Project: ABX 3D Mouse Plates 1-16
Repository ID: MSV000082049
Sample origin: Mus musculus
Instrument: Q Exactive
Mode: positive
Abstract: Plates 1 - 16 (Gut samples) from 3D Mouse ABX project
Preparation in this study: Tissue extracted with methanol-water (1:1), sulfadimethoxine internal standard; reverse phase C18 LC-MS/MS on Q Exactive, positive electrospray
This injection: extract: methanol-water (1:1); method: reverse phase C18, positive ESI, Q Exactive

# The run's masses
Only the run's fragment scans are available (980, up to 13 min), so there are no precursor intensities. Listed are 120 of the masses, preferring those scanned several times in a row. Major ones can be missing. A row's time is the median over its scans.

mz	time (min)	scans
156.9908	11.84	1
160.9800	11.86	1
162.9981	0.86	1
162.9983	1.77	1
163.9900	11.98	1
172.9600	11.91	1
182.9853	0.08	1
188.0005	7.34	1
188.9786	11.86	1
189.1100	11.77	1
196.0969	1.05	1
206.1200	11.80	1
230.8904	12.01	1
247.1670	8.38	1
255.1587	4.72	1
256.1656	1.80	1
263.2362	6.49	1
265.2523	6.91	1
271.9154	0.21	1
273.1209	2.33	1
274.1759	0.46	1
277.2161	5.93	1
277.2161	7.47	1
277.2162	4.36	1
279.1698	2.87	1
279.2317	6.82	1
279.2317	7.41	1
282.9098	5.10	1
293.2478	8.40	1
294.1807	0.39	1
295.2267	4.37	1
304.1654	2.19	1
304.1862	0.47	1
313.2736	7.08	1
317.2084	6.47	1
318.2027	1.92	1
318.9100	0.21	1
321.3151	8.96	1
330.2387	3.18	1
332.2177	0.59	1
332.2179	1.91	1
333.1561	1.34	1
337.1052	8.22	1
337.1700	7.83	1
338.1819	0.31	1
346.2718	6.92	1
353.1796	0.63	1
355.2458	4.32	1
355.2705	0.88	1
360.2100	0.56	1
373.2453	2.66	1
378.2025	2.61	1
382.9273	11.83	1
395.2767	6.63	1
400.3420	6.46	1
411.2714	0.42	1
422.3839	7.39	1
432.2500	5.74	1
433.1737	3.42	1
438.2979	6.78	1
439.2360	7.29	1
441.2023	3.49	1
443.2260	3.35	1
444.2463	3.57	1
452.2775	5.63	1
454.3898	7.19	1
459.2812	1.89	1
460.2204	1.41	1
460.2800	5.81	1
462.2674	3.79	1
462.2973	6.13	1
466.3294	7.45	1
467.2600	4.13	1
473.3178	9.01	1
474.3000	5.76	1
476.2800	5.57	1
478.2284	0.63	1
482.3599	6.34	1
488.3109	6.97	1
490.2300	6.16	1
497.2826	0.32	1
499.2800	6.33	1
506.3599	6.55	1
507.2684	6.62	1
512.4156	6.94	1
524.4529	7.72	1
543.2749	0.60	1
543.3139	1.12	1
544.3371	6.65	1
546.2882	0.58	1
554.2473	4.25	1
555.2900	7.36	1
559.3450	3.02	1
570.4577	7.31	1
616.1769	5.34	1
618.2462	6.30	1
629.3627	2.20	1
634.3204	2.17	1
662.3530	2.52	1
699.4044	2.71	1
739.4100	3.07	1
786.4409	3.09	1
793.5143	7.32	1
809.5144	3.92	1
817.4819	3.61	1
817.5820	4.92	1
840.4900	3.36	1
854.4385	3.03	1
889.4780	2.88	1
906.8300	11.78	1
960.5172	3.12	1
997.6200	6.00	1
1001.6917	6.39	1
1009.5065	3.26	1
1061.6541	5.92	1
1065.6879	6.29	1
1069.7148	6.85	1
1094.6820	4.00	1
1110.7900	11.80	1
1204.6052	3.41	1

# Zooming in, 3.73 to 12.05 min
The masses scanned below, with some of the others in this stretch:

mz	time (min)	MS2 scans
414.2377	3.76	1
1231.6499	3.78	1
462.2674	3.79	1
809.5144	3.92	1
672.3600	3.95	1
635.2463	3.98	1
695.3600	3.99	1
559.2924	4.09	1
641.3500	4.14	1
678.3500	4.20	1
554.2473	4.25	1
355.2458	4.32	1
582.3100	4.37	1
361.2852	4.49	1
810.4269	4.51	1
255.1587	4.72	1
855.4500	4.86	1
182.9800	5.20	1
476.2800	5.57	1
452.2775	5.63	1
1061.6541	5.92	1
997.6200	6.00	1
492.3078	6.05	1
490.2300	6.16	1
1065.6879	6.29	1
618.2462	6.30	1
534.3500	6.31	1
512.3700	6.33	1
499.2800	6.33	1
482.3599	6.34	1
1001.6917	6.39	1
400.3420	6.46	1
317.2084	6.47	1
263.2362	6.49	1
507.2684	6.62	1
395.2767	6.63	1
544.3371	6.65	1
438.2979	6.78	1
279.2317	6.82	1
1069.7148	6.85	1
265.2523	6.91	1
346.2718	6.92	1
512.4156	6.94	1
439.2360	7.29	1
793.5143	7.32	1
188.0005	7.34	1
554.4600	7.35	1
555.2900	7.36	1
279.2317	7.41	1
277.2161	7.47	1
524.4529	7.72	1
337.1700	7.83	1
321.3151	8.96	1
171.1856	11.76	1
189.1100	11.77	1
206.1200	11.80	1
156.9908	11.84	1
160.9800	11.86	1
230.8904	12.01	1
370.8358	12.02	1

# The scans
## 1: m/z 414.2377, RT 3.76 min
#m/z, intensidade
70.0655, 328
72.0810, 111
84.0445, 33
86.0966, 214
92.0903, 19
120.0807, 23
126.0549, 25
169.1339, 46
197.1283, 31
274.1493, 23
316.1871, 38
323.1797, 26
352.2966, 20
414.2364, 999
By mass alone: 169.1339 C9H17N2O+, 126.0549 C6H8NO2+, 120.0807 C8H10N+, 86.0966 C5H12N+, 84.0445 C4H6NO+, 72.0810 C4H10N+, 70.0655 C4H8N+. Possible markers: 86.0966 (leucine or isoleucine immonium), 70.0655 (proline immonium). Candidate ion formulas, none certain: C23H32N3O4+ 0.13. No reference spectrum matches.

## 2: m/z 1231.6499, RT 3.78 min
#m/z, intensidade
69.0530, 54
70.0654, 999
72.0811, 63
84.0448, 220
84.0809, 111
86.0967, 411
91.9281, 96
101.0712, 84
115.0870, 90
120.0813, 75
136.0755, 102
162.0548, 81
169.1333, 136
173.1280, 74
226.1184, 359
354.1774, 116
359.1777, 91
By mass alone: 120.0813 C8H10N+, 115.0870 C5H11N2O+, 101.0712 C4H9N2O+, 86.0967 C5H12N+, 84.0809 C5H10N+, 84.0448 C4H6NO+, 72.0811 C4H10N+, 70.0654 C4H8N+. Possible markers: 86.0967 (leucine or isoleucine immonium), 84.0448 (glutamate or glutamine fragment), 70.0654 (proline immonium). No formula scored well. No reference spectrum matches.

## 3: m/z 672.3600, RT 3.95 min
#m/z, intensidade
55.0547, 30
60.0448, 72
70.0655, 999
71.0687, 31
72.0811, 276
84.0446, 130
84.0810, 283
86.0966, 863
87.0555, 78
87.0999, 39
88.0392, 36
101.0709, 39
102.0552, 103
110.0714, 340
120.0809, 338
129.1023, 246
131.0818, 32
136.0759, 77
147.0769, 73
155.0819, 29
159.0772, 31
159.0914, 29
By mass alone: 147.0769 C5H11N2O3+, 136.0759 C8H10NO+, 129.1023 C6H13N2O+, 120.0809 C8H10N+, 110.0714 C5H8N3+, 102.0552 C4H8NO2+, 87.0555 C3H7N2O+, 86.0966 C5H12N+, 84.0810 C5H10N+, 84.0446 C4H6NO+, 72.0811 C4H10N+, 70.0655 C4H8N+, 60.0448 C2H6NO+. Possible markers: 120.0809 (phenylalanine immonium), 110.0714 (histidine immonium), 86.0966 (leucine or isoleucine immonium). No formula scored well. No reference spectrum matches.

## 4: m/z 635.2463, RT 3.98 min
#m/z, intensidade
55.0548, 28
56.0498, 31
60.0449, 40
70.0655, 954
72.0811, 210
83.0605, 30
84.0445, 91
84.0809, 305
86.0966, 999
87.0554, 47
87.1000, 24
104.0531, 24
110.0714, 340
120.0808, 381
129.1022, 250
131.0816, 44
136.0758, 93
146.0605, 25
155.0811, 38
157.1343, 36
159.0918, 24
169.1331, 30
By mass alone: 136.0758 C8H10NO+, 129.1022 C6H13N2O+, 120.0808 C8H10N+, 110.0714 C5H8N3+, 86.0966 C5H12N+, 84.0809 C5H10N+, 84.0445 C4H6NO+, 72.0811 C4H10N+, 70.0655 C4H8N+. Possible markers: 120.0808 (phenylalanine immonium), 110.0714 (histidine immonium), 86.0966 (leucine or isoleucine immonium). No formula scored well. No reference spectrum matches.

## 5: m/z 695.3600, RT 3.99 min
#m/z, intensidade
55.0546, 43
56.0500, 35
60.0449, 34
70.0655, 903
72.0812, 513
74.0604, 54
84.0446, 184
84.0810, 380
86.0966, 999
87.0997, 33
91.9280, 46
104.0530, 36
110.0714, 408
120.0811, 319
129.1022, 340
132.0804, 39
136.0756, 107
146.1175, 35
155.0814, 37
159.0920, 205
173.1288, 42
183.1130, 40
By mass alone: 159.0920 C10H11N2+, 136.0756 C8H10NO+, 129.1022 C6H13N2O+, 120.0811 C8H10N+, 110.0714 C5H8N3+, 86.0966 C5H12N+, 84.0810 C5H10N+, 84.0446 C4H6NO+, 74.0604 C3H8NO+, 72.0812 C4H10N+, 70.0655 C4H8N+. Possible markers: 159.0920 (tryptophan immonium), 120.0811 (phenylalanine immonium), 110.0714 (histidine immonium). No formula scored well. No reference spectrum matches.

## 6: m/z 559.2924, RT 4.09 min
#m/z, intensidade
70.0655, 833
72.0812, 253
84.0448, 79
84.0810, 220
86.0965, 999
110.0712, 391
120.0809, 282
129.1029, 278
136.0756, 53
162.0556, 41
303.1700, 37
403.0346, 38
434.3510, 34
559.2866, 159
By mass alone: 136.0756 C8H10NO+, 129.1029 C6H13N2O+, 120.0809 C8H10N+, 110.0712 C5H8N3+, 86.0965 C5H12N+, 84.0810 C5H10N+, 84.0448 C4H6NO+, 72.0812 C4H10N+, 70.0655 C4H8N+. Possible markers: 120.0809 (phenylalanine immonium), 110.0712 (histidine immonium), 86.0965 (leucine or isoleucine immonium). No formula scored well. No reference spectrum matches.

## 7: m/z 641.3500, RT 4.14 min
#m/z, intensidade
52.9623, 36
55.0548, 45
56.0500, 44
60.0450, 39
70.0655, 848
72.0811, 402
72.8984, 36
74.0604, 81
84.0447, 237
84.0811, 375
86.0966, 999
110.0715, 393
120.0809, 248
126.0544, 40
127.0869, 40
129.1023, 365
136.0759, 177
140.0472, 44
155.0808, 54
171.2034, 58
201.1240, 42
By mass alone: 136.0759 C8H10NO+, 129.1023 C6H13N2O+, 120.0809 C8H10N+, 110.0715 C5H8N3+, 86.0966 C5H12N+, 84.0811 C5H10N+, 84.0447 C4H6NO+, 74.0604 C3H8NO+, 72.0811 C4H10N+, 70.0655 C4H8N+. Possible markers: 136.0759 (tyrosine immonium), 120.0809 (phenylalanine immonium), 110.0715 (histidine immonium). No formula scored well. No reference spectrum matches.

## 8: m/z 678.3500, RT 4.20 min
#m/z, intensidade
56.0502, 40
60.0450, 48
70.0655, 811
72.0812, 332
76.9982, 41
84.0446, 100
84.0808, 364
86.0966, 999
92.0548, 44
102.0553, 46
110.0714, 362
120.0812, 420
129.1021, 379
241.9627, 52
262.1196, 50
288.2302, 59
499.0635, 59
By mass alone: 129.1021 C6H13N2O+, 120.0812 C8H10N+, 110.0714 C5H8N3+, 86.0966 C5H12N+, 84.0808 C5H10N+, 84.0446 C4H6NO+, 72.0812 C4H10N+, 70.0655 C4H8N+. Possible markers: 120.0812 (phenylalanine immonium), 110.0714 (histidine immonium), 86.0966 (leucine or isoleucine immonium). No formula scored well. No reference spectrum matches.

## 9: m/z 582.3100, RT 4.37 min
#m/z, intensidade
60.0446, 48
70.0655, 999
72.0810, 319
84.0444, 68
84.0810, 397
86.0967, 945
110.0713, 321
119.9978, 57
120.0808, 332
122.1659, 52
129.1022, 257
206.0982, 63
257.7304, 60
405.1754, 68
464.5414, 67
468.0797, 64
By mass alone: 129.1022 C6H13N2O+, 120.0808 C8H10N+, 110.0713 C5H8N3+, 86.0967 C5H12N+, 84.0810 C5H10N+, 84.0444 C4H6NO+, 72.0810 C4H10N+, 70.0655 C4H8N+. Possible markers: 120.0808 (phenylalanine immonium), 110.0713 (histidine immonium), 86.0967 (leucine or isoleucine immonium). No formula scored well. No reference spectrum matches.

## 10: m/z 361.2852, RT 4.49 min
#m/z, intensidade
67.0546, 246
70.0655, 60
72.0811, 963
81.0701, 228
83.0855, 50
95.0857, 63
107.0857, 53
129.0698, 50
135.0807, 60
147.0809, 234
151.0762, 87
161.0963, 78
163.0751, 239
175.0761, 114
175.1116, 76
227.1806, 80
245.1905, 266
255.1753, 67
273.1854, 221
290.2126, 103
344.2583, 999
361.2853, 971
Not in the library, but it fragments like putrescine-C11:0 (CCCCCCCCCCC(=O)NCCCCN) offset by +104.0262 = +C7H4O. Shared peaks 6, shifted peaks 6. That gives C22H36N2O2 ([M+H]+). The scaffold is a hypothesis.
Peak assignments:
- 361.2853: C22H37N2O2+ (precursor)
- 344.2583: C22H34NO2+ (NH3 lost)
- 290.2126: C18H28NO2+ (C4H9N lost)
- 273.1854: C18H25O2+ (C4H12N2 lost)
- 175.1116: C12H15O+
- 161.0963: C11H13O+
- 95.0857: C7H11+
- 83.0855: C6H11+
- 81.0701: C6H9+
- 72.0811: C4H10N+
- 67.0546: C5H7+

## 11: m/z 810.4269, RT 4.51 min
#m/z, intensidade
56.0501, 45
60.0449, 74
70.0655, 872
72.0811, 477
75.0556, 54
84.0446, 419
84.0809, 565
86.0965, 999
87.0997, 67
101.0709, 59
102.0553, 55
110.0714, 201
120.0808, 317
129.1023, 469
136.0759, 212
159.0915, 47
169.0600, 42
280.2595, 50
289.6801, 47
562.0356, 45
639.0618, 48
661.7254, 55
By mass alone: 136.0759 C8H10NO+, 129.1023 C6H13N2O+, 120.0808 C8H10N+, 110.0714 C5H8N3+, 102.0553 C4H8NO2+, 101.0709 C4H9N2O+, 86.0965 C5H12N+, 84.0809 C5H10N+, 84.0446 C4H6NO+, 75.0556 C2H7N2O+, 72.0811 C4H10N+, 70.0655 C4H8N+, 60.0449 C2H6NO+. Possible markers: 136.0759 (tyrosine immonium), 120.0808 (phenylalanine immonium), 110.0714 (histidine immonium). No formula scored well. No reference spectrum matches.

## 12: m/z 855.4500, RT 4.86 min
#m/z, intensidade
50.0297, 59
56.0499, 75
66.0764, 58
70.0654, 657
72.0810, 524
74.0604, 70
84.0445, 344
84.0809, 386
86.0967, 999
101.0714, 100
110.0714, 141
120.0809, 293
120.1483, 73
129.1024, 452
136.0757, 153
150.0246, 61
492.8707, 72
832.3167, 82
By mass alone: 136.0757 C8H10NO+, 129.1024 C6H13N2O+, 120.0809 C8H10N+, 110.0714 C5H8N3+, 101.0714 C4H9N2O+, 86.0967 C5H12N+, 84.0809 C5H10N+, 84.0445 C4H6NO+, 74.0604 C3H8NO+, 72.0810 C4H10N+, 70.0654 C4H8N+, 56.0499 C3H6N+. Possible markers: 136.0757 (tyrosine immonium), 120.0809 (phenylalanine immonium), 86.0967 (leucine or isoleucine immonium). No formula scored well. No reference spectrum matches.

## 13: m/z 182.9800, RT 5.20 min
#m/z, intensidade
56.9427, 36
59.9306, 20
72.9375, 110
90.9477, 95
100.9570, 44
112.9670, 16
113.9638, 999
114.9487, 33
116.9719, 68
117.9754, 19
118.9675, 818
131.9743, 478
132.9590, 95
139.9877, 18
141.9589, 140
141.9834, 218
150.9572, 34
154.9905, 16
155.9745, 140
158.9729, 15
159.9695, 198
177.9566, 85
Reads as inorganic or metal-containing ion.

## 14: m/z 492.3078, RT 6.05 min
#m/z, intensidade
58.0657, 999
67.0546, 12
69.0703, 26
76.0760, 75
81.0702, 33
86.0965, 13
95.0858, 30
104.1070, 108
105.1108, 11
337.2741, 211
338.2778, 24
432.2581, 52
C24H47NO7P+; most likely C24H46NO7P as [M+H]+. No structure assigned. Class: Glycerophospholipids.
Peak assignments:
- 337.2741: C21H37O3+
- 104.1070: C5H14NO+
- 76.0760: C3H10NO+
- 58.0657: C3H8N+
Possible structures for C24H46NO7P [M+H]+ (probability):
- CCCCCC=CCC=CCCCCCCCC(=O)OCC(O)COP(=O)(O)OCCNC (in silico), p=0.16
- CCCCCC=CCC=CCCCCCCCC(=O)OC(CO)COP(=O)(O)OCCNC (in silico), p=0.06
- other, p=0.78

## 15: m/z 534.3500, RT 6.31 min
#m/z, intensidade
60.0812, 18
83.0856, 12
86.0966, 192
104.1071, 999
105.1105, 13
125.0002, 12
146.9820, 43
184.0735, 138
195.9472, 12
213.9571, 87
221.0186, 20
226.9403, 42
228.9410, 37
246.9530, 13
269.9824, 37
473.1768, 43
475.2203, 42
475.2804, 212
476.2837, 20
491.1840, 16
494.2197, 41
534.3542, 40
C25H54NNaO7P+; most likely C25H54NO7P as [M+Na]+. No structure assigned. Class: Glycerophospholipids.
Peak assignments:
- 534.3542: C25H54NNaO7P+ (precursor)
- 475.2804: C22H45NaO7P+ (C3H9N lost)
- 146.9820: C2H5NaO4P+
- 104.1071: C5H14NO+
- 86.0966: C5H12N+

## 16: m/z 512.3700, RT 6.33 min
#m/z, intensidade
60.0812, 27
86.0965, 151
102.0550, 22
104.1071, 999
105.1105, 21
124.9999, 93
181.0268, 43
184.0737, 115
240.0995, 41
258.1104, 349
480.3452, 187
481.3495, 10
Comes out with scan 15, and the two masses fit one molecule, C25H54NO7P, as [M+Na]+ there and [M+H]+ here. That would make the ion C25H55NO7P+.
Peak assignments:
- 480.3452: C24H51NO6P+ (CH4O lost)
- 258.1104: C8H21NO6P+
- 240.0995: C8H19NO5P+
- 184.0737: C5H15NO4P+
- 181.0268: C5H10O5P+
- 124.9999: C2H6O4P+
- 104.1071: C5H14NO+
- 86.0965: C5H12N+
Possible structures for C25H54NO7P [M+H]+ (probability):
- 1-O-(2-methoxyhexadecyl)-glycerol-3-phosphocholine, CCCCCCCCCCCCCCC(COCC(O)COP(=O)([O-])OCC[N+](C)(C)C)OC, p=0.23
- CCCCCCCCCCCCCCCC(OC)OCC(O)COP(=O)([O-])OCC[N+](C)(C)C (in silico), p=0.13
- other, p=0.64

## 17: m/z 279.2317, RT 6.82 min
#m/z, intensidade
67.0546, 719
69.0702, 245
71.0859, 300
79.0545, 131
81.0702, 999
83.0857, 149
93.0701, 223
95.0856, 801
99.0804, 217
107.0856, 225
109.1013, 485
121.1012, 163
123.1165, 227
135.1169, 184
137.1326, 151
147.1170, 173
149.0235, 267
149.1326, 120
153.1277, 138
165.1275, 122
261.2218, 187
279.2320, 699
Lipid FA 18:2;O (C18H32O3, [M+H-H2O]+), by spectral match. (fatty acid).
Peak assignments:
- 279.2320: C18H31O2+ (precursor)
- 261.2218: C18H29O+ (H2O lost)
- 165.1275: C11H17O+
- 153.1277: C10H17O+
- 149.1326: C11H17+
- 147.1170: C11H15+
- 137.1326: C10H17+
- 135.1169: C10H15+
- 123.1165: C9H15+
- 121.1012: C9H13+
- 109.1013: C8H13+
- 107.0856: C8H11+
- 99.0804: C6H11O+
- 95.0856: C7H11+
- 93.0701: C7H9+
- 83.0857: C6H11+
- 81.0702: C6H9+
- 79.0545: C6H7+
- 71.0859: C5H11+
- 69.0702: C5H9+
- 67.0546: C5H7+

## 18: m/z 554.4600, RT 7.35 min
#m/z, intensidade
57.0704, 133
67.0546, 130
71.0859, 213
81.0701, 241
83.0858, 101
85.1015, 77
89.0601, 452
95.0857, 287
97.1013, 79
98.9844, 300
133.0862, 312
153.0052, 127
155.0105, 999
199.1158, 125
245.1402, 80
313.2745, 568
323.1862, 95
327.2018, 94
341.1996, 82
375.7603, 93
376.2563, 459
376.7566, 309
Tentative composition C29H64NO8+. This scan alone may not settle the call. Some main peaks are unassigned, so the spectrum may be mixed.

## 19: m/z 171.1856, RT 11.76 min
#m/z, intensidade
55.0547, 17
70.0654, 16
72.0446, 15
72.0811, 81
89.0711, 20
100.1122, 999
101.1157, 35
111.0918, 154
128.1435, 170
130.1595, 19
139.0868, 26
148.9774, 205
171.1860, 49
Composition C10H23N2+; not identified further.
Peak assignments:
- 171.1860: C10H23N2+ (precursor)
- 128.1435: C8H18N+ (C2H5N lost)
- 100.1122: C6H14N+ (C4H9N lost)
- 72.0811: C4H10N+ (C6H13N lost)

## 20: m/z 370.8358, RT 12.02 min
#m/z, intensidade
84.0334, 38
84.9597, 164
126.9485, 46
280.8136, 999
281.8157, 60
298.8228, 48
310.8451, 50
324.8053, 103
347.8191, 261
Reads as inorganic or metal-containing ion.

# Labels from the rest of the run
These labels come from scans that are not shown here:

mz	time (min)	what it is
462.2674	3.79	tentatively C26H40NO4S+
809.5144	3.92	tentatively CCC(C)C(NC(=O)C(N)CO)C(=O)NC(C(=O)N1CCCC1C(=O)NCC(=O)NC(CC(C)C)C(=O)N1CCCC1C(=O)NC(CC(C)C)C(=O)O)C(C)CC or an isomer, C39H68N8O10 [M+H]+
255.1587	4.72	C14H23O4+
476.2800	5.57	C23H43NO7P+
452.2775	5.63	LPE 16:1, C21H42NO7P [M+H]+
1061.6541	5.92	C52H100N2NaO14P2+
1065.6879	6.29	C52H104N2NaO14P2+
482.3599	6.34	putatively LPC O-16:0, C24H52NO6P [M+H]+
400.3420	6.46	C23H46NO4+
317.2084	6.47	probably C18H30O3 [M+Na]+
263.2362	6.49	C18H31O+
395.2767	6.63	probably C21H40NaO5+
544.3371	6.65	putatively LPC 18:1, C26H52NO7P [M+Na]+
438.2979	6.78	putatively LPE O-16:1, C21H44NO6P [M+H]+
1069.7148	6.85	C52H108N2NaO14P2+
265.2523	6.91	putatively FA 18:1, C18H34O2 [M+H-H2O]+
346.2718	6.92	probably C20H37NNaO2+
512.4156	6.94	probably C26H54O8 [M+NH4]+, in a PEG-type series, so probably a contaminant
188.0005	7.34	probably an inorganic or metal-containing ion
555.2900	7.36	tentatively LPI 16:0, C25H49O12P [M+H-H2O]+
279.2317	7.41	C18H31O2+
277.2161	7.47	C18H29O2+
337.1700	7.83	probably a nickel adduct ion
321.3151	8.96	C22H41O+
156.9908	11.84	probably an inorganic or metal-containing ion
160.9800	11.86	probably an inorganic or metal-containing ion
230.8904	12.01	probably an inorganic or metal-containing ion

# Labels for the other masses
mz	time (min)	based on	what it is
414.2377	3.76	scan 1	no label
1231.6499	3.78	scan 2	no label
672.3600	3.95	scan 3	no label
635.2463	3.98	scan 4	no label
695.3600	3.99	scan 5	no label
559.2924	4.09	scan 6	no label
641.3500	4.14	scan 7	no label
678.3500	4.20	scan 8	no label
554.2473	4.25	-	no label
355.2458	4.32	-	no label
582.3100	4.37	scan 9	no label
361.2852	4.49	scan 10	probably C22H36N2O2 [M+H]+
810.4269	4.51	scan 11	no label
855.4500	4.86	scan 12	no label
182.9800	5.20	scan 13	probably an inorganic or metal-containing ion
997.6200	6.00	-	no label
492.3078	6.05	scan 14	probably C24H46NO7P [M+H]+
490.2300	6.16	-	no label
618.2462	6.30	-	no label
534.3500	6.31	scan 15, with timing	probably [M+Na]+ of the molecule that gives 512.3700 (C25H54NO7P)
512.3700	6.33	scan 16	probably C25H54NO7P [M+H]+
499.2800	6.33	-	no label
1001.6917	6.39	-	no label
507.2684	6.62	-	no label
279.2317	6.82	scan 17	putatively FA 18:2;O, C18H32O3 [M+H-H2O]+
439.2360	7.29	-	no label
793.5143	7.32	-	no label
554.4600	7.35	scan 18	tentatively C29H64NO8+ (the spectrum may be mixed)
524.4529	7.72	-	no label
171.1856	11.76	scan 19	C10H23N2+
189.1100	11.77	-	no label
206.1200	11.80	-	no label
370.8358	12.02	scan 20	probably an inorganic or metal-containing ion

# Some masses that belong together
- At 6.33 min, 2 masses probably come from one molecule, C25H54NO7P: 512.3700 [M+H]+ and 534.3500 [M+Na]+.